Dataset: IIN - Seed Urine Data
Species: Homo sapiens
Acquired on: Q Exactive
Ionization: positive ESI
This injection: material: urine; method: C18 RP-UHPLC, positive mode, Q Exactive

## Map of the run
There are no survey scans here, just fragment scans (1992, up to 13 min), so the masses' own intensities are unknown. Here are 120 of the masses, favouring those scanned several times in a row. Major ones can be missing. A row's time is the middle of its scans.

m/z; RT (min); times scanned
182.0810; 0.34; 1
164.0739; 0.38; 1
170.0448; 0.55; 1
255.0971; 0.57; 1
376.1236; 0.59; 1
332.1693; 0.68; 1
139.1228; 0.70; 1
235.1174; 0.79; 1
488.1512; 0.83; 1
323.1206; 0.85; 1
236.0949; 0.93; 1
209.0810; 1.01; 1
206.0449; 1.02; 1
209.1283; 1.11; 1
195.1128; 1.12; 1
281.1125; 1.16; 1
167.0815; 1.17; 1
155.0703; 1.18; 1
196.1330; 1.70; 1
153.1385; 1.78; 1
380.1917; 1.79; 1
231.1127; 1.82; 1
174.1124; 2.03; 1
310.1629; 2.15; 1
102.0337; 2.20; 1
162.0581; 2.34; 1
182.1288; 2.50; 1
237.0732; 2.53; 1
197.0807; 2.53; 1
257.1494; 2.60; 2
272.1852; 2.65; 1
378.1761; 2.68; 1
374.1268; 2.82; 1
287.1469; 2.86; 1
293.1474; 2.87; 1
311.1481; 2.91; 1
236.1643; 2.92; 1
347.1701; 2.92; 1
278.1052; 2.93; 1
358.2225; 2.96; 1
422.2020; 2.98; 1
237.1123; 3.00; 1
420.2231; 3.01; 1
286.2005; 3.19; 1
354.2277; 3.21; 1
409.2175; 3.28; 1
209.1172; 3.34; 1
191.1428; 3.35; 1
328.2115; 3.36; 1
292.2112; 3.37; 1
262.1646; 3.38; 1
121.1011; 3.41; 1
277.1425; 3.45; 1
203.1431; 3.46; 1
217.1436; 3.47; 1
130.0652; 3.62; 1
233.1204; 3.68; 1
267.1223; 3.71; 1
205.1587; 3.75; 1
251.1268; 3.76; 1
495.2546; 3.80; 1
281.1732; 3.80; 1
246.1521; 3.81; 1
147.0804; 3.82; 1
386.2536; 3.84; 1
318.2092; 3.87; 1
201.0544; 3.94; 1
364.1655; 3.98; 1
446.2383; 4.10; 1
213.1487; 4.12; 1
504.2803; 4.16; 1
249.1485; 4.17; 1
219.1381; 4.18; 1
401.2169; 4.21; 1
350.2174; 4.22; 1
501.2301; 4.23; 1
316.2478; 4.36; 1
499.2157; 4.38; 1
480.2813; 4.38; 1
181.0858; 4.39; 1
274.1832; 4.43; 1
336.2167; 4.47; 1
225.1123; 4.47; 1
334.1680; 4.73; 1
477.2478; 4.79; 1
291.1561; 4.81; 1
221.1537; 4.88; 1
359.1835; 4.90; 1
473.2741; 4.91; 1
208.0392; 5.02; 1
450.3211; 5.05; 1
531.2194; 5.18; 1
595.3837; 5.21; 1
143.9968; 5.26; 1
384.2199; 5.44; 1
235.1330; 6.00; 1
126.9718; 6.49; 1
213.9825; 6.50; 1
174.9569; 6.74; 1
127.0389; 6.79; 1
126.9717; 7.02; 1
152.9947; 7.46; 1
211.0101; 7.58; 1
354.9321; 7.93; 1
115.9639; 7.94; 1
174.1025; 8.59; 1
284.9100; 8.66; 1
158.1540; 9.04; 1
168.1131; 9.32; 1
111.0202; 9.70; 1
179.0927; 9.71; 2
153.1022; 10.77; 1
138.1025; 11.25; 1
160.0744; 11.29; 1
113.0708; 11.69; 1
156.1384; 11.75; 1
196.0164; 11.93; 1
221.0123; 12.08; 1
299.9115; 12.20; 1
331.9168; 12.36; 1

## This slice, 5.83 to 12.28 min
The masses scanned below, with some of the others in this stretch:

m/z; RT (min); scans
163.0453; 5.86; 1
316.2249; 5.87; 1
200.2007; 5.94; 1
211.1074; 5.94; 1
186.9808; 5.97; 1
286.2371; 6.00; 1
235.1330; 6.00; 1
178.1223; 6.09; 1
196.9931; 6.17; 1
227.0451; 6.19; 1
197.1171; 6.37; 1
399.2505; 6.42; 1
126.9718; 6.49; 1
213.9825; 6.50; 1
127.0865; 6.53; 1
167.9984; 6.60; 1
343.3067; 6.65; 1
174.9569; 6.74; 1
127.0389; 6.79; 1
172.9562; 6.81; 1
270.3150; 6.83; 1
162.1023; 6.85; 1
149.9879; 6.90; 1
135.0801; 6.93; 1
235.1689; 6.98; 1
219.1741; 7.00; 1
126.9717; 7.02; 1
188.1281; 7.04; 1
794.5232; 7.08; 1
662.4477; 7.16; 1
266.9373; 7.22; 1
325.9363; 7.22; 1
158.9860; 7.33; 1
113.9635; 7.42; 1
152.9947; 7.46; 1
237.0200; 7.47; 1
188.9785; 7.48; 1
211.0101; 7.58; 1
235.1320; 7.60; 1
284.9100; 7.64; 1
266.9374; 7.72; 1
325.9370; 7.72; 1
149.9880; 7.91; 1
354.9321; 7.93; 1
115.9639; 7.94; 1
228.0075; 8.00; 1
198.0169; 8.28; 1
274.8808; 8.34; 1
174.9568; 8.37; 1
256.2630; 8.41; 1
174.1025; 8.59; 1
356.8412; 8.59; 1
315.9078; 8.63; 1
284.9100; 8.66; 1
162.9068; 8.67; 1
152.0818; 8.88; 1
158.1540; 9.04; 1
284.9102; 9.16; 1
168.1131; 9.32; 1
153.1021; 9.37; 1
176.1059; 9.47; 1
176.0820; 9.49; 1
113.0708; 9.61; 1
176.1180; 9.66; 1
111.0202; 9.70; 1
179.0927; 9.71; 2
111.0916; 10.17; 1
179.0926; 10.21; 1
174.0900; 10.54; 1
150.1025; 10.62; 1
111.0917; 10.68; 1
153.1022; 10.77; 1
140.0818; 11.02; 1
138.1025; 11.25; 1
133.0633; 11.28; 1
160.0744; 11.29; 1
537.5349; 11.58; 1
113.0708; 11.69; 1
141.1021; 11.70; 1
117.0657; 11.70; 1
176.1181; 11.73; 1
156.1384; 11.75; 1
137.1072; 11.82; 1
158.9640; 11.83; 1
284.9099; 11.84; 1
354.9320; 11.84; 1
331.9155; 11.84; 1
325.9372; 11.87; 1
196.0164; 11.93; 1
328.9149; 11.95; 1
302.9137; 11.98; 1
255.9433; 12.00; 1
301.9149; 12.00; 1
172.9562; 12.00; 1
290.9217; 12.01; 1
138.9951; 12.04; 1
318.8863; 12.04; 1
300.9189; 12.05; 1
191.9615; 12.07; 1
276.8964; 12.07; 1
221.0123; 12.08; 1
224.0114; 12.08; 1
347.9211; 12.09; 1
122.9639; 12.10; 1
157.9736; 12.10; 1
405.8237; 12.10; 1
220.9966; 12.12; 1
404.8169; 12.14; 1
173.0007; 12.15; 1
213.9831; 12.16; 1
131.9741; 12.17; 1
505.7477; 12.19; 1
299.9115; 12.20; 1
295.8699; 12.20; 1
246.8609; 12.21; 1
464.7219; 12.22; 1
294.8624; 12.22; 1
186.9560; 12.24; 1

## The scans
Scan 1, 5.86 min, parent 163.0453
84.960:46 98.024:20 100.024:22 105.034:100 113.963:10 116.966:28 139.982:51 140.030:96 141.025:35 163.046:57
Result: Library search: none. Formula: undetermined.

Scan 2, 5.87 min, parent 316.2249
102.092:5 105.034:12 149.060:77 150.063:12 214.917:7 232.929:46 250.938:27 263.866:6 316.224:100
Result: A weak lead: FA 18:3;O amide, C18H31NO2, [M+Na]+. Another ion of the same compound would help confirm this. (p = 0.68).
Annotated peaks: 102.092: C5H12NO+; 105.034: C7H5O+; 149.060: C9H9O2+; 316.224: precursor

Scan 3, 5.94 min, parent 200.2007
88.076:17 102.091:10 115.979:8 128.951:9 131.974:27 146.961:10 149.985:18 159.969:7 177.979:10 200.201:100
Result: Ion formula probably C12H26NO+. This spectrum alone may not be enough to confirm it.

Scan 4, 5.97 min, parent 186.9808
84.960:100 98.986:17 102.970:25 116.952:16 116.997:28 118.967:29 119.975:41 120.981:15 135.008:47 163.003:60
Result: Reads as inorganic or metal-containing ion. (p = 0.80)

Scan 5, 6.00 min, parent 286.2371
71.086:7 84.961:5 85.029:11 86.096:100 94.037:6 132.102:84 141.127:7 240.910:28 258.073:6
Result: Tentatively 2-(decanoylamino)hexanoic acid, CCCCCCCCCC(=O)NC(CCCC)C(=O)O or a related isomer (C16H31NO3, [M+H]+). (p = 0.51).
Annotated peaks: 71.086: C5H11+; 85.029: C4H5O2+; 86.096: C5H12N+; 132.102: C6H14NO2+; 141.127: C9H17O+

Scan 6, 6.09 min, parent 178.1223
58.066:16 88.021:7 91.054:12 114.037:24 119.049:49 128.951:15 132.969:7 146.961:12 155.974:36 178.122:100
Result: The ion is C11H16NO+.

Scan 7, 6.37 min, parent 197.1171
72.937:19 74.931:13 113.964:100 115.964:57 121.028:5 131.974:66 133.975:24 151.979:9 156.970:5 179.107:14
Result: Ion formula probably C11H17O3+. Some main peaks are unassigned, so the spectrum may be mixed.

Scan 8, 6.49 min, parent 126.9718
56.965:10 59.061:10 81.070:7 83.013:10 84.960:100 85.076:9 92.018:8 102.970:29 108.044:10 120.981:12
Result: Reads as inorganic or metal-containing ion. (p = 0.80)

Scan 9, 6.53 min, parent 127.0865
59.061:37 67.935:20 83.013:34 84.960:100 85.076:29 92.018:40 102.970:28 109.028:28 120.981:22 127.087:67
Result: C6H11N2O+; most likely C6H10N2O as [M+H]+. No structure assigned.

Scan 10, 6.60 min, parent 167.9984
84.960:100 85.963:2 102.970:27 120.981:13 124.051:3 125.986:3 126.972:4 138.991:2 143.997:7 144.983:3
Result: Reads as inorganic or metal-containing ion. (p = 0.80)

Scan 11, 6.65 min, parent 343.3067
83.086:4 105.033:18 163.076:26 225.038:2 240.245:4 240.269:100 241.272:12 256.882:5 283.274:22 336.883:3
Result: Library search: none. Tentative formulas, best first: C18H39N4O2+, score 0.57. The first would be C18H38N4O2 as [M+H]+. Assuming C18H39N4O2+: assigned ions: 283.274 C17H35N2O+, 240.269 C16H34N+, 163.076 C10H11O2+, 105.033 C7H5O+.

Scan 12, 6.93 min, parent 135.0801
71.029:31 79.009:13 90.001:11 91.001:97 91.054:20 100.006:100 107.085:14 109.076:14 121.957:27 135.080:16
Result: Ion formula probably C9H11O+. This scan alone may not settle the call. Some main peaks are unassigned, so the spectrum may be mixed.

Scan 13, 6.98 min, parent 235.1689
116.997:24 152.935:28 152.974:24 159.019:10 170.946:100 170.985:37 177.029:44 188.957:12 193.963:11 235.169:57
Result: Ion formula probably C15H23O2+. Some main peaks are unassigned, so the spectrum may be mixed.

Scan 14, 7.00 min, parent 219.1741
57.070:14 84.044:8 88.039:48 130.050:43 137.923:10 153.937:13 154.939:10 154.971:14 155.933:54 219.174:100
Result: Ion formula probably C15H23O+. This spectrum alone may not be enough to confirm it. Some main peaks are unassigned, so the spectrum may be mixed.

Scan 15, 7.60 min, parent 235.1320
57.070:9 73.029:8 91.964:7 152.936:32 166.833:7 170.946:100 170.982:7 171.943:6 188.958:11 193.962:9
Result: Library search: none. Formula: undetermined. By mass alone: 73.029 C3H5O2+, 57.070 C4H9+.

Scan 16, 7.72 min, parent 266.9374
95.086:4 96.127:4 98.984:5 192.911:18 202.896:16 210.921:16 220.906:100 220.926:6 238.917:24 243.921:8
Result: Reads as inorganic or metal-containing ion. (p = 0.80)

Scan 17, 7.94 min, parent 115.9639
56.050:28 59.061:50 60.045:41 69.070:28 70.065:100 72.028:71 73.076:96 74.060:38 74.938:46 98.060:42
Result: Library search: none. Formula: undetermined.

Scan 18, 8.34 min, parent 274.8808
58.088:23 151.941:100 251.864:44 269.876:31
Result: Reads as inorganic or metal-containing ion. (p = 0.65)

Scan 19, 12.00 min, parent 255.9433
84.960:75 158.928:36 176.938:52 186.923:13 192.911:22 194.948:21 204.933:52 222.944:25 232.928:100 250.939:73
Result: Reads as inorganic or metal-containing ion. (p = 0.80)

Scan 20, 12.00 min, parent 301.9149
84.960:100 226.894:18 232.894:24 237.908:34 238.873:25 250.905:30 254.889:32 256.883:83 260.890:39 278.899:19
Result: Reads as inorganic or metal-containing ion. (p = 0.80)

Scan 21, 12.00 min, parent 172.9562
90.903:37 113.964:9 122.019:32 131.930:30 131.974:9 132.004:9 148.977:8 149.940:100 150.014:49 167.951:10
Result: Reads as inorganic or metal-containing ion. (p = 0.80)

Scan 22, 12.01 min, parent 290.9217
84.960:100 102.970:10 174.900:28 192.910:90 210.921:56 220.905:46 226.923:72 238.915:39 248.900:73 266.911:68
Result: Reads as inorganic or metal-containing ion. (p = 0.80)

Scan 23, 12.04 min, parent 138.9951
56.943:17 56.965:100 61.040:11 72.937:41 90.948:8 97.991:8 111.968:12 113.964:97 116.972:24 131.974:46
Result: Reads as inorganic or metal-containing ion. (p = 0.80)

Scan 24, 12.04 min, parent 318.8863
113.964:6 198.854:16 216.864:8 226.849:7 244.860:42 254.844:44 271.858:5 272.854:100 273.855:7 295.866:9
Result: Reads as inorganic or metal-containing ion. (p = 0.80)

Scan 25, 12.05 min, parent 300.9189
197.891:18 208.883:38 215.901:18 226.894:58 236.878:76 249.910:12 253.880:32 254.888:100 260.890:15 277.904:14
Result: Reads as inorganic or metal-containing ion. (p = 0.80)

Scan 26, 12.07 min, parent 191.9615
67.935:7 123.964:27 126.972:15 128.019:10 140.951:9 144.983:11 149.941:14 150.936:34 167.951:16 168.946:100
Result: Reads as inorganic or metal-containing ion. (p = 0.80)

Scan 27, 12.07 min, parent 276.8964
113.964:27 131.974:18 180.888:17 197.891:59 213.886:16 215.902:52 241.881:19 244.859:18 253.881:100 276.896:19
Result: Reads as inorganic or metal-containing ion. (p = 0.80)

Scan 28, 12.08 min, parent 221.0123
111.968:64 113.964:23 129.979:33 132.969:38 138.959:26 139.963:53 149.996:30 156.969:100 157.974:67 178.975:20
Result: Reads as inorganic or metal-containing ion. (p = 0.80)

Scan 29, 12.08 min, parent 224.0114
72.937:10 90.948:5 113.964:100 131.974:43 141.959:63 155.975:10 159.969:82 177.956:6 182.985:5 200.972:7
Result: Reads as inorganic or metal-containing ion. (p = 0.80)

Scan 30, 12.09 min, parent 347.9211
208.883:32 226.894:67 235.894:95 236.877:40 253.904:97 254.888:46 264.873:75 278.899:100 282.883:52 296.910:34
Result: Reads as inorganic or metal-containing ion. (p = 0.80)

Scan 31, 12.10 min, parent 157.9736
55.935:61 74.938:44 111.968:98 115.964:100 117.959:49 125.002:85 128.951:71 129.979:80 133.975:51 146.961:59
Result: Reads as inorganic or metal-containing ion. (p = 0.80)

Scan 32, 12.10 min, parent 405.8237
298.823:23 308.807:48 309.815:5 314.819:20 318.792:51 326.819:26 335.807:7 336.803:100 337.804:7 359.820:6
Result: Reads as inorganic or metal-containing ion. (p = 0.80)

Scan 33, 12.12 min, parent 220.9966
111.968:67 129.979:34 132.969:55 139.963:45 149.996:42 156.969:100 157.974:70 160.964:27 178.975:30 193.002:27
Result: Reads as inorganic or metal-containing ion. (p = 0.80)

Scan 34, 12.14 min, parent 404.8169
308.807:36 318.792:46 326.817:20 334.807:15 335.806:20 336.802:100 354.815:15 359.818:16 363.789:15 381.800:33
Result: Reads as inorganic or metal-containing ion. (p = 0.80)

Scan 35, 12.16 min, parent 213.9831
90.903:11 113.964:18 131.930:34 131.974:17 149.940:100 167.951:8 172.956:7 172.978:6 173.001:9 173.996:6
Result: Reads as inorganic or metal-containing ion. (p = 0.80)

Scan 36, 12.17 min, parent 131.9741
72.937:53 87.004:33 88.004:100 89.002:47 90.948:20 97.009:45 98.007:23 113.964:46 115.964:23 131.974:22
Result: Likely iron adduct ion: FeC2H6NO2+. This scan alone may not settle the call. (p = 0.95)

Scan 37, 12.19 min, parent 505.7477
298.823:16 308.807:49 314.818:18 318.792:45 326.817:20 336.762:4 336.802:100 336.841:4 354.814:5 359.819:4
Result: Reads as inorganic or metal-containing ion. (p = 0.80)

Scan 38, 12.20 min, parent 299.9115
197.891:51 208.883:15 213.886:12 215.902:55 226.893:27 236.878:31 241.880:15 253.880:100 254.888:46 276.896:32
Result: Reads as inorganic or metal-containing ion. (p = 0.80)

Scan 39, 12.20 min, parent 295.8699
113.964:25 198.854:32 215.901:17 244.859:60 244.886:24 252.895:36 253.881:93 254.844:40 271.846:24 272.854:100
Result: Reads as inorganic or metal-containing ion. (p = 0.80)

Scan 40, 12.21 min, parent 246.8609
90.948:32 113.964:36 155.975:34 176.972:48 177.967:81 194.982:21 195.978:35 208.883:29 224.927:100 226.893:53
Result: Reads as inorganic or metal-containing ion. (p = 0.80)

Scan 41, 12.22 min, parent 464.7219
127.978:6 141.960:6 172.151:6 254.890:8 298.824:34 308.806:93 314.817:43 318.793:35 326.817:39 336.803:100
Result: Reads as inorganic or metal-containing ion. (p = 0.80)

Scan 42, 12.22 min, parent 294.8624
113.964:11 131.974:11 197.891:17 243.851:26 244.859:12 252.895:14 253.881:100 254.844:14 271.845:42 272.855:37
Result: Reads as inorganic or metal-containing ion. (p = 0.80)

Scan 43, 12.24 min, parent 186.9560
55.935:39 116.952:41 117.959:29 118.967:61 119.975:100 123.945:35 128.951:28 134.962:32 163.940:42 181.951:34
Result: Reads as inorganic or metal-containing ion. (p = 0.80)

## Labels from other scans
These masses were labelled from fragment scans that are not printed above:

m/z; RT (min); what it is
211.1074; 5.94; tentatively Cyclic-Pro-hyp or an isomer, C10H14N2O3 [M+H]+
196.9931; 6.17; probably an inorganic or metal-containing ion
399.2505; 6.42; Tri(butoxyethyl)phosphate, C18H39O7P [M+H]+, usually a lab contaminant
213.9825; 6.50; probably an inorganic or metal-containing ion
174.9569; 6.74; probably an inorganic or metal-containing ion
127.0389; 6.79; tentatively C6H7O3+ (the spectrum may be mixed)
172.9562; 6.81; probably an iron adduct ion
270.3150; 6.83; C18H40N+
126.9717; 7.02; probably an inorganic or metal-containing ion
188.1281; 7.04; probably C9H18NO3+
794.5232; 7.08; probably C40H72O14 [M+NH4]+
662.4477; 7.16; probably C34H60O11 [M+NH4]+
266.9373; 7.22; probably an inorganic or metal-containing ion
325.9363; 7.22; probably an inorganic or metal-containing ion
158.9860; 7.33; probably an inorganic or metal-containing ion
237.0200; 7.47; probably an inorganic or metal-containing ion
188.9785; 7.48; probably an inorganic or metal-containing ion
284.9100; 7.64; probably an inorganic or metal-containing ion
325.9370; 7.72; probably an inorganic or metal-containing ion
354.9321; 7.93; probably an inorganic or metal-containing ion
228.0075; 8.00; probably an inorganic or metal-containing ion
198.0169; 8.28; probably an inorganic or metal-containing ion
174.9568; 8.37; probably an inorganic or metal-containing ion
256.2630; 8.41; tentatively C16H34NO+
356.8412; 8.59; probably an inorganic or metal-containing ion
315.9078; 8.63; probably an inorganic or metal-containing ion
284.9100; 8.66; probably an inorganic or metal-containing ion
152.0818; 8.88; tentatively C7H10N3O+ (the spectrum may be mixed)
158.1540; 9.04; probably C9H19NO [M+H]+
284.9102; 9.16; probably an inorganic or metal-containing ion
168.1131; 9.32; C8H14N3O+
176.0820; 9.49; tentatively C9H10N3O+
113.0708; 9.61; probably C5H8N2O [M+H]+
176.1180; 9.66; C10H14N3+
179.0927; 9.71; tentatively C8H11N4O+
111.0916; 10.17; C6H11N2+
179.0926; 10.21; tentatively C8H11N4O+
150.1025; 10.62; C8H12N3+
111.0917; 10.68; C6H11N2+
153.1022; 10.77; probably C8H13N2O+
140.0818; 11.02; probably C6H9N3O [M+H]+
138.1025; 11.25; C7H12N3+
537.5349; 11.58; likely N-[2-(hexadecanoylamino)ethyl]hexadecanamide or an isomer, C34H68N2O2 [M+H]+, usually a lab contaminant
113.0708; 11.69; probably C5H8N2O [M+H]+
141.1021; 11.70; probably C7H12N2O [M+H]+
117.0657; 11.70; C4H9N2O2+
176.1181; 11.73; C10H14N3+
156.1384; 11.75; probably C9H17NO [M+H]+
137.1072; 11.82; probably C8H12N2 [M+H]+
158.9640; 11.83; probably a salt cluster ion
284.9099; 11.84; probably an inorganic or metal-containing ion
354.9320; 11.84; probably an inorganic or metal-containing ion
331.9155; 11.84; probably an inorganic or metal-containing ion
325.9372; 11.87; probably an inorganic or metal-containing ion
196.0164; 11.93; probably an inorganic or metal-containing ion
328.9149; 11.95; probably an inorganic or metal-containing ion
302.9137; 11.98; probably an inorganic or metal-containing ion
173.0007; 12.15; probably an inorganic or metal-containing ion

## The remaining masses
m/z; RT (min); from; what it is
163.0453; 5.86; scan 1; unknown
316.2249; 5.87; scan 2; tentatively FA 18:3;O amide, C18H31NO2 [M+Na]+
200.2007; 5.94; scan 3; tentatively C12H26NO+
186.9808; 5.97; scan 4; probably an inorganic or metal-containing ion
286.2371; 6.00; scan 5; tentatively 2-(decanoylamino)hexanoic acid or an isomer, C16H31NO3 [M+H]+
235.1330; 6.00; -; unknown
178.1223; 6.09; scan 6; probably C11H16NO+
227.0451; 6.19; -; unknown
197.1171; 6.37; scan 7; tentatively C11H17O3+ (the spectrum may be mixed)
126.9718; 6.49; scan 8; probably an inorganic or metal-containing ion
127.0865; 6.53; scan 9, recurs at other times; probably C6H10N2O [M+H]+ (perhaps background, or a peak's tail)
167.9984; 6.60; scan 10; probably an inorganic or metal-containing ion
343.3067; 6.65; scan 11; unknown
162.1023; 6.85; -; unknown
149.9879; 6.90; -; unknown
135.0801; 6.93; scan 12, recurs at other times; tentatively C9H11O+ (the spectrum may be mixed) (perhaps background, or a peak's tail)
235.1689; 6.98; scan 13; tentatively C15H23O2+ (the spectrum may be mixed)
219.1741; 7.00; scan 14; tentatively C15H23O+ (the spectrum may be mixed)
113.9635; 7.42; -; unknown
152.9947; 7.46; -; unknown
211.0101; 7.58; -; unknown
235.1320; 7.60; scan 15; unknown
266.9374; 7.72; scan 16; probably an inorganic or metal-containing ion
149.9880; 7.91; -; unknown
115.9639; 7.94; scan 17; unknown
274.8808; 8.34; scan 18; probably an inorganic or metal-containing ion
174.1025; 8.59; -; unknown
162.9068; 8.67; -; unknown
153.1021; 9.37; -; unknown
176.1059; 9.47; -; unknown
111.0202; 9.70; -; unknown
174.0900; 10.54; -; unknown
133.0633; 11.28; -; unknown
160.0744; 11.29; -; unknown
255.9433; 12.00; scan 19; probably an inorganic or metal-containing ion
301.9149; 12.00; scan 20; probably an inorganic or metal-containing ion
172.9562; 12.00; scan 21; probably an inorganic or metal-containing ion
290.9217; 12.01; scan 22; probably an inorganic or metal-containing ion
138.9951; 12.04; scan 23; probably an inorganic or metal-containing ion
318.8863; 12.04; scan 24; probably an inorganic or metal-containing ion
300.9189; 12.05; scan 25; probably an inorganic or metal-containing ion
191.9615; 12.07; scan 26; probably an inorganic or metal-containing ion
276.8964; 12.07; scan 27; probably an inorganic or metal-containing ion
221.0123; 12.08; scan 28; probably an inorganic or metal-containing ion
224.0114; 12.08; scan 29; probably an inorganic or metal-containing ion
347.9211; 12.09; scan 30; probably an inorganic or metal-containing ion
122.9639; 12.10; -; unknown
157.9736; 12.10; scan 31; probably an inorganic or metal-containing ion
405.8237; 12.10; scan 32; probably an inorganic or metal-containing ion
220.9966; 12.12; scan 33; probably an inorganic or metal-containing ion
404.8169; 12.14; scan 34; probably an inorganic or metal-containing ion
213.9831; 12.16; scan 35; probably an inorganic or metal-containing ion
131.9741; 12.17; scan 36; probably an iron adduct ion
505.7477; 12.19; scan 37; probably an inorganic or metal-containing ion
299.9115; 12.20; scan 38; probably an inorganic or metal-containing ion
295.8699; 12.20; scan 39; probably an inorganic or metal-containing ion
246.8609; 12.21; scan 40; probably an inorganic or metal-containing ion
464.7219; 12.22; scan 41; probably an inorganic or metal-containing ion
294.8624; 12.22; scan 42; probably an inorganic or metal-containing ion
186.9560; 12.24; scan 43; probably an inorganic or metal-containing ion